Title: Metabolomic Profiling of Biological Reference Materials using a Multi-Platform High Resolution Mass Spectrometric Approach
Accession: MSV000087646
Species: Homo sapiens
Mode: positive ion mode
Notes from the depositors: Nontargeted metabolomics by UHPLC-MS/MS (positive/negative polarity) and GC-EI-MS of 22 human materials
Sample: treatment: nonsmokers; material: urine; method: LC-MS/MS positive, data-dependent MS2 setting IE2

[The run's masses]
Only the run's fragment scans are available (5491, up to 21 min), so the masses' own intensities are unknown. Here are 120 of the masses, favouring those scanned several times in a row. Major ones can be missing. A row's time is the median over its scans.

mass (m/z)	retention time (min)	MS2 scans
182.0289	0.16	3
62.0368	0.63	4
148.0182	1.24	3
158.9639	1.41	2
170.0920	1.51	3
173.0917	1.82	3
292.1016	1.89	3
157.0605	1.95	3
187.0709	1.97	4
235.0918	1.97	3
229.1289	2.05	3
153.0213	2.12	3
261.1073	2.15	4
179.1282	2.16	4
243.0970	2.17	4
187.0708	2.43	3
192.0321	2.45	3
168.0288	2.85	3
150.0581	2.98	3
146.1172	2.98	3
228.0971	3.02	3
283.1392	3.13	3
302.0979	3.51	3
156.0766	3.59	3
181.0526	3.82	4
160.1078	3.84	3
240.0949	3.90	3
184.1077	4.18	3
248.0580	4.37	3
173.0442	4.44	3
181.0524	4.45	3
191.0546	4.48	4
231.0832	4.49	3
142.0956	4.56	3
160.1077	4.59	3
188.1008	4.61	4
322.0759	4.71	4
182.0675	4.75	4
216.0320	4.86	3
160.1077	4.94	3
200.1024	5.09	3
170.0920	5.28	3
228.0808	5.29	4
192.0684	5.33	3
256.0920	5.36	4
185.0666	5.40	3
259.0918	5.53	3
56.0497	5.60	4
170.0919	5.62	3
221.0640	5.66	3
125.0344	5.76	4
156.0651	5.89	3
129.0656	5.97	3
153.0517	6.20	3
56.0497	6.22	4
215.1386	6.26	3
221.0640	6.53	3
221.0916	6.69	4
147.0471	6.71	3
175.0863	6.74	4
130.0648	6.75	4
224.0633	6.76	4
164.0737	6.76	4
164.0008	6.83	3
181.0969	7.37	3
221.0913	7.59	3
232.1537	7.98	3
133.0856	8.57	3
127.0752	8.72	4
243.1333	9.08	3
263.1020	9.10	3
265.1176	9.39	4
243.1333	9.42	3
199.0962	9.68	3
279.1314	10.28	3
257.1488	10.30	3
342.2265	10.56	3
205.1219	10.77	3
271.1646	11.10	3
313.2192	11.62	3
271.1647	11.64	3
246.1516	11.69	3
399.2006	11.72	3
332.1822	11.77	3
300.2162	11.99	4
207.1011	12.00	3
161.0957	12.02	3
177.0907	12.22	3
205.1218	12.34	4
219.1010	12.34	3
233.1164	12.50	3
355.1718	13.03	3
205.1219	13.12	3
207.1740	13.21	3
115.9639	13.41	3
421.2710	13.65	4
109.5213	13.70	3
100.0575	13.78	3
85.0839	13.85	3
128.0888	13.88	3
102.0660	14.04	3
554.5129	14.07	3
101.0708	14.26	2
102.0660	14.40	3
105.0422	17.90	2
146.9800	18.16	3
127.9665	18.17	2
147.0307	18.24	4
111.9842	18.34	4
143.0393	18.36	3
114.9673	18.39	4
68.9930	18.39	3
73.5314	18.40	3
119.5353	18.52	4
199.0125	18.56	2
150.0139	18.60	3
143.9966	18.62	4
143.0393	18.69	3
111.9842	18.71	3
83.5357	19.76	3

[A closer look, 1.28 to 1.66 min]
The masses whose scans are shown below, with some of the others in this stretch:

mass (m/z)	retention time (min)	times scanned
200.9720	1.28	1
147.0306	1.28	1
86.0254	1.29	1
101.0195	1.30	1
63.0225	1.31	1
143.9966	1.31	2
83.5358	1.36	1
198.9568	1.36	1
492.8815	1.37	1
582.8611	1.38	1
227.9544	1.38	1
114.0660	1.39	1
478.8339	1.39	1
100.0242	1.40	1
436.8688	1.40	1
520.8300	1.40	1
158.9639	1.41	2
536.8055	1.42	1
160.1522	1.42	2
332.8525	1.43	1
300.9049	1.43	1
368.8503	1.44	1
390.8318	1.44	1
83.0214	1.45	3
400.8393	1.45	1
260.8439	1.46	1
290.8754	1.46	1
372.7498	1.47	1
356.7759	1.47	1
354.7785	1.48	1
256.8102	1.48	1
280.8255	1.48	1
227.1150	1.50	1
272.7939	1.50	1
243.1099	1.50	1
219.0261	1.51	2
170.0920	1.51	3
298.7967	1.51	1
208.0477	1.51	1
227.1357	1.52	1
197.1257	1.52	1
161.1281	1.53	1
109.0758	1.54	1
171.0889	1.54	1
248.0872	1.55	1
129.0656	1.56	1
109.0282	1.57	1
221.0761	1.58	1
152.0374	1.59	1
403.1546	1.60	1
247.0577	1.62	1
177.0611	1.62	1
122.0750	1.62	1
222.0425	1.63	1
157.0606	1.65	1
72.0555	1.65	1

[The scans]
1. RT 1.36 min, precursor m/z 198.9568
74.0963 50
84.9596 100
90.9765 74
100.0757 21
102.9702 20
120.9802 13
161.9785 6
Reads as inorganic or metal-containing ion. (p = 0.65)

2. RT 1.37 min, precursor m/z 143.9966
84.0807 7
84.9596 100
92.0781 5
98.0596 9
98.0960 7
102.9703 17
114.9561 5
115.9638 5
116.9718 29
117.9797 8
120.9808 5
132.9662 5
Reads as inorganic or metal-containing ion. (p = 0.80)

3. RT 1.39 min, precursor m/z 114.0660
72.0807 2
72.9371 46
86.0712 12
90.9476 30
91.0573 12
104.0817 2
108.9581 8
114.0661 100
Best ion formula, uncertain: C4H8N3O+. The call may need more than this one scan.

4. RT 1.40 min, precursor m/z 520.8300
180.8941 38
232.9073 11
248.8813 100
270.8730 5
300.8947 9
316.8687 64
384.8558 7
Reads as inorganic or metal-containing ion. (p = 0.80)

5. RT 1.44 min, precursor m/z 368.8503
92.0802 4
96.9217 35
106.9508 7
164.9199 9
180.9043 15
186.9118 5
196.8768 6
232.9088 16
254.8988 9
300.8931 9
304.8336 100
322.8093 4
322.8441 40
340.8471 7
Reads as inorganic or metal-containing ion. (p = 0.65)

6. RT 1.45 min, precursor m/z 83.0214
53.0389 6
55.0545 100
Best ion formula, uncertain: CH4N2NaO+. This scan alone may not settle the call.

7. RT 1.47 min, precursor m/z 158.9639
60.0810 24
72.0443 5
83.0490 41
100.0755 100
Reads as salt cluster ion. This scan alone may not settle the call. (p = 0.70)

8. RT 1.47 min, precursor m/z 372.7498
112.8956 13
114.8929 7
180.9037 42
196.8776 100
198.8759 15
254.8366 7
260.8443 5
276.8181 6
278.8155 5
Reads as inorganic or metal-containing ion. (p = 0.80)

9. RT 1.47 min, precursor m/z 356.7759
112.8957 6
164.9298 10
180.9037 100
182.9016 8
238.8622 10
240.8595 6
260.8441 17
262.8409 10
Reads as inorganic or metal-containing ion. (p = 0.80)

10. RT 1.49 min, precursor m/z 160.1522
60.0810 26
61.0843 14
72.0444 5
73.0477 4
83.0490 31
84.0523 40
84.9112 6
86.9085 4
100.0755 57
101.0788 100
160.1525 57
The ion is C8H19N2O+. The selected precursor is its M+1 isotope peak.

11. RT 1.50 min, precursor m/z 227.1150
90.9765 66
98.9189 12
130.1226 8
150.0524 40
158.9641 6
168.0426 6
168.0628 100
Best ion formula, uncertain: C9H20KN2O2+. Another ion of the same compound would help confirm this. Some main peaks are unassigned, so the spectrum may be mixed.

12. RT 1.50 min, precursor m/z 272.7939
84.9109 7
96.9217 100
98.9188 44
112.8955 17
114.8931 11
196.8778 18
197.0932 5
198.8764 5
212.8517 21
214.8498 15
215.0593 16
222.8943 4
Reads as inorganic or metal-containing ion. (p = 0.65)

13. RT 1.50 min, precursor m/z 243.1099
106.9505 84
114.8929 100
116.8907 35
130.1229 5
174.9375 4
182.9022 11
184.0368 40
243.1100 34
Best ion formula, uncertain: C9H20KN2O3+. Another ion of the same compound would help confirm this. Some main peaks are unassigned, so the spectrum may be mixed.

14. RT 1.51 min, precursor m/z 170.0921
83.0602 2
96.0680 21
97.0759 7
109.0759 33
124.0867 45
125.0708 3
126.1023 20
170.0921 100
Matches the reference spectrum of 3-methylhistidine. Formula C7H11N3O2, ion [M+H]+, structure Cn1cncc1CC(N)C(=O)O. Isomers are not excluded.
Peaks: m/z 83.0602 C4H7N2+ from *c1cncn1C | m/z 97.0759 C5H9N2+ from *Cc1cncn1C | m/z 109.0759 C6H9N2+ (CH3NO2 lost) | m/z 124.0867 C6H10N3+ (CH2O2 lost) | m/z 125.0708 C6H9N2O+ (CH3NO lost) | m/z 126.1023 C6H12N3+ (CO2 lost) | m/z 170.0921 C7H12N3O2+ precursor

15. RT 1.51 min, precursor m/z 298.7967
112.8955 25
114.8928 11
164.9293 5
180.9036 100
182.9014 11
Reads as inorganic or metal-containing ion. (p = 0.65)

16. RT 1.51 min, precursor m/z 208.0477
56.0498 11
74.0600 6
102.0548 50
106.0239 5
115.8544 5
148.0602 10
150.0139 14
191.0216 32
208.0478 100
Elutes with scan 14, and together they fit one molecule, C7H11N3O2, as [M+H]+ there and [M+K]+ here. [M+K]+ of C7H11N3O2; best candidate, uncertain: 3-methylhistidine, Cn1cncc1CC(N)C(=O)O. (p = 0.55). Class: Carboxylic acids and derivatives. Another ion of the same compound would help confirm this.
Peaks: m/z 56.0498 C3H6N+ | m/z 74.0600 C3H8NO+ | m/z 102.0548 C4H8NO2+ | m/z 191.0216 C7H8KN2O2+ (NH3 lost) | m/z 208.0478 C7H11KN3O2+ precursor

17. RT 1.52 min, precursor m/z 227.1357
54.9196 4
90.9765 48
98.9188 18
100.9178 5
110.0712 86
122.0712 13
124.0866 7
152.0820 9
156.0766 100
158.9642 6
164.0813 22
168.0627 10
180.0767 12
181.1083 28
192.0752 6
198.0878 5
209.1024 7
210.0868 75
Fragments with one fitting formula: 156.0766 C6H10N3O2+. No confident formula. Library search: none.

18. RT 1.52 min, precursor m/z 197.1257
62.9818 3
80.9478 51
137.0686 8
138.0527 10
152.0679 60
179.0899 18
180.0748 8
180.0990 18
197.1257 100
Ion C8H18N2NaO2+, likely [M+Na]+ of C8H18N2O2; structure open. (p = 0.75). Class: Carboxylic acids and derivatives. Another ion of the same compound would help confirm this.
Peaks: m/z 137.0686 C5H10N2NaO+ (C3H8O lost) | m/z 138.0527 C5H9NNaO2+ (C3H9N lost) | m/z 152.0679 C6H11NNaO2+ (C2H7N lost) | m/z 180.0990 C8H15NNaO2+ (NH3 lost) | m/z 197.1257 C8H18N2NaO2+ precursor

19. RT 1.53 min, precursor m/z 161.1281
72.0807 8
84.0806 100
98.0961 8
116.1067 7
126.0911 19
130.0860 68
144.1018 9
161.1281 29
N-Methyllysine, C7H16N2O2, [M+H]+, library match (level 2). SMILES CNCCCCC(N)C(=O)O No standard was run, so an isomer is possible.
Peaks: m/z 84.0806 C5H10N+ (C2H7NO2 lost) | m/z 98.0961 C6H12N+ (CH5NO2 lost) | m/z 116.1067 C6H14NO+ (CH3NO lost) | m/z 130.0860 C6H12NO2+ (CH5N lost) | m/z 144.1018 C7H14NO2+ (NH3 lost) | m/z 161.1281 C7H17N2O2+ precursor

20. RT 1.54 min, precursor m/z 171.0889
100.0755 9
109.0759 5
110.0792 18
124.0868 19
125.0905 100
Fragments with one fitting formula: 124.0868 C6H10N3+, 100.0755 C5H10NO+. No confident formula. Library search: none.

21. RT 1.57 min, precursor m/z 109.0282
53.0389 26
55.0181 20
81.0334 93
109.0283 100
The ion is C6H5O2+. (p = 1.00).
Peaks: m/z 53.0389 C4H5+ (C2O2 lost) | m/z 55.0181 C3H3O+ (C3H2O lost) | m/z 81.0334 C5H5O+ (CO lost) | m/z 109.0283 C6H5O2+ precursor
Structure candidates, most likely first: 1,4-benzoquinone, O=C1C=CC(=O)C=C1 as [M+H]+, p=0.27 | 5-Hydroxymethyl-2-furancarboxaldehyde, O=Cc1ccc(CO)o1 as [M+H-H2O]+, p=0.10 | 1,2-Benzoquinone, O=C1C=CC=CC1=O as [M+H]+, p=0.06 | other, p=0.57

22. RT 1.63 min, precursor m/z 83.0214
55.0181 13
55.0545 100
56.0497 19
Best ion formula, uncertain: CH4N2NaO+.

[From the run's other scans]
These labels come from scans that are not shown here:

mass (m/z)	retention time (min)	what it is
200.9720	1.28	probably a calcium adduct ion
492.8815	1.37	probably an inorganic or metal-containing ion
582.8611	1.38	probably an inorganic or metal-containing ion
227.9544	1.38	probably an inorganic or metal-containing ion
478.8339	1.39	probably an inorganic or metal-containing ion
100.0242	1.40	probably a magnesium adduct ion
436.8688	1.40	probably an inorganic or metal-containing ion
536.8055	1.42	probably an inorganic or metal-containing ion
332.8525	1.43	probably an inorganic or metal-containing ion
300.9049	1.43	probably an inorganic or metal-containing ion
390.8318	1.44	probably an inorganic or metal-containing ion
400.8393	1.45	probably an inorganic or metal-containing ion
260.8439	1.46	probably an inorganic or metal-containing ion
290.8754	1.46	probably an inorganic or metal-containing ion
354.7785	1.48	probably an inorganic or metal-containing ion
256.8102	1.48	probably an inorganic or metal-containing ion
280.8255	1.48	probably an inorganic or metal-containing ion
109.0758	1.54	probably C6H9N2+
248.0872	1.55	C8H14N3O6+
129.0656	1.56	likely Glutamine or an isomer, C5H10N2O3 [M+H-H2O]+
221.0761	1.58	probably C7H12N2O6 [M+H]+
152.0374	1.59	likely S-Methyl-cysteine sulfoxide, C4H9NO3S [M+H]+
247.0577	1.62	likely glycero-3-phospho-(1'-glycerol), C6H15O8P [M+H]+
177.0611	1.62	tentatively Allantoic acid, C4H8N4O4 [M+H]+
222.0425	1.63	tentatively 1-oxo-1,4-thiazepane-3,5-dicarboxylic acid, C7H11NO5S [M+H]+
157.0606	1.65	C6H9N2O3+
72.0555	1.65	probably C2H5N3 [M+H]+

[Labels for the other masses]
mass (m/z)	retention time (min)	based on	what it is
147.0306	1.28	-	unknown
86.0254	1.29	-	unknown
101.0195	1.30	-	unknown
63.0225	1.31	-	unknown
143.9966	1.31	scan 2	probably an inorganic or metal-containing ion
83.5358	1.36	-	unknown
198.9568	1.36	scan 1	probably an inorganic or metal-containing ion
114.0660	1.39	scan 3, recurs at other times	tentatively C4H8N3O+ (perhaps background, or a peak's tail)
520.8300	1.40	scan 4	probably an inorganic or metal-containing ion
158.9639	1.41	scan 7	probably a salt cluster ion
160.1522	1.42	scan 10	perhaps an isotope peak of C8H19N2O+
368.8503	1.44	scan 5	probably an inorganic or metal-containing ion
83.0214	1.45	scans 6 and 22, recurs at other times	tentatively CH4N2NaO+ (perhaps background, or a peak's tail)
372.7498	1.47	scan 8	probably an inorganic or metal-containing ion
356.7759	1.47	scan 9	probably an inorganic or metal-containing ion
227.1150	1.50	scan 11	tentatively C9H20KN2O2+ (the spectrum may be mixed)
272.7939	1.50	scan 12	probably an inorganic or metal-containing ion
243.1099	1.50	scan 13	tentatively C9H20KN2O3+ (the spectrum may be mixed)
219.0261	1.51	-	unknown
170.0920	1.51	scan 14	putatively 3-methylhistidine, C7H11N3O2 [M+H]+
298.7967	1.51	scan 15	probably an inorganic or metal-containing ion
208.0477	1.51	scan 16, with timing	probably [M+K]+ of the molecule that gives 170.0920 (putatively 3-methylhistidine)
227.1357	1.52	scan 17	unknown
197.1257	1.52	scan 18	probably C8H18N2O2 [M+Na]+
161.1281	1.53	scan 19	putatively N-Methyllysine, C7H16N2O2 [M+H]+
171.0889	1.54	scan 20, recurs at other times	unknown (perhaps background, or a peak's tail)
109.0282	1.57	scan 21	C6H5O2+
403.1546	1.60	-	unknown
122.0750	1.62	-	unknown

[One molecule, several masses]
- At 1.51 min, 2 masses probably come from one molecule, putatively 3-methylhistidine (C7H11N3O2): 170.0920 [M+H]+ and 208.0477 [M+K]+.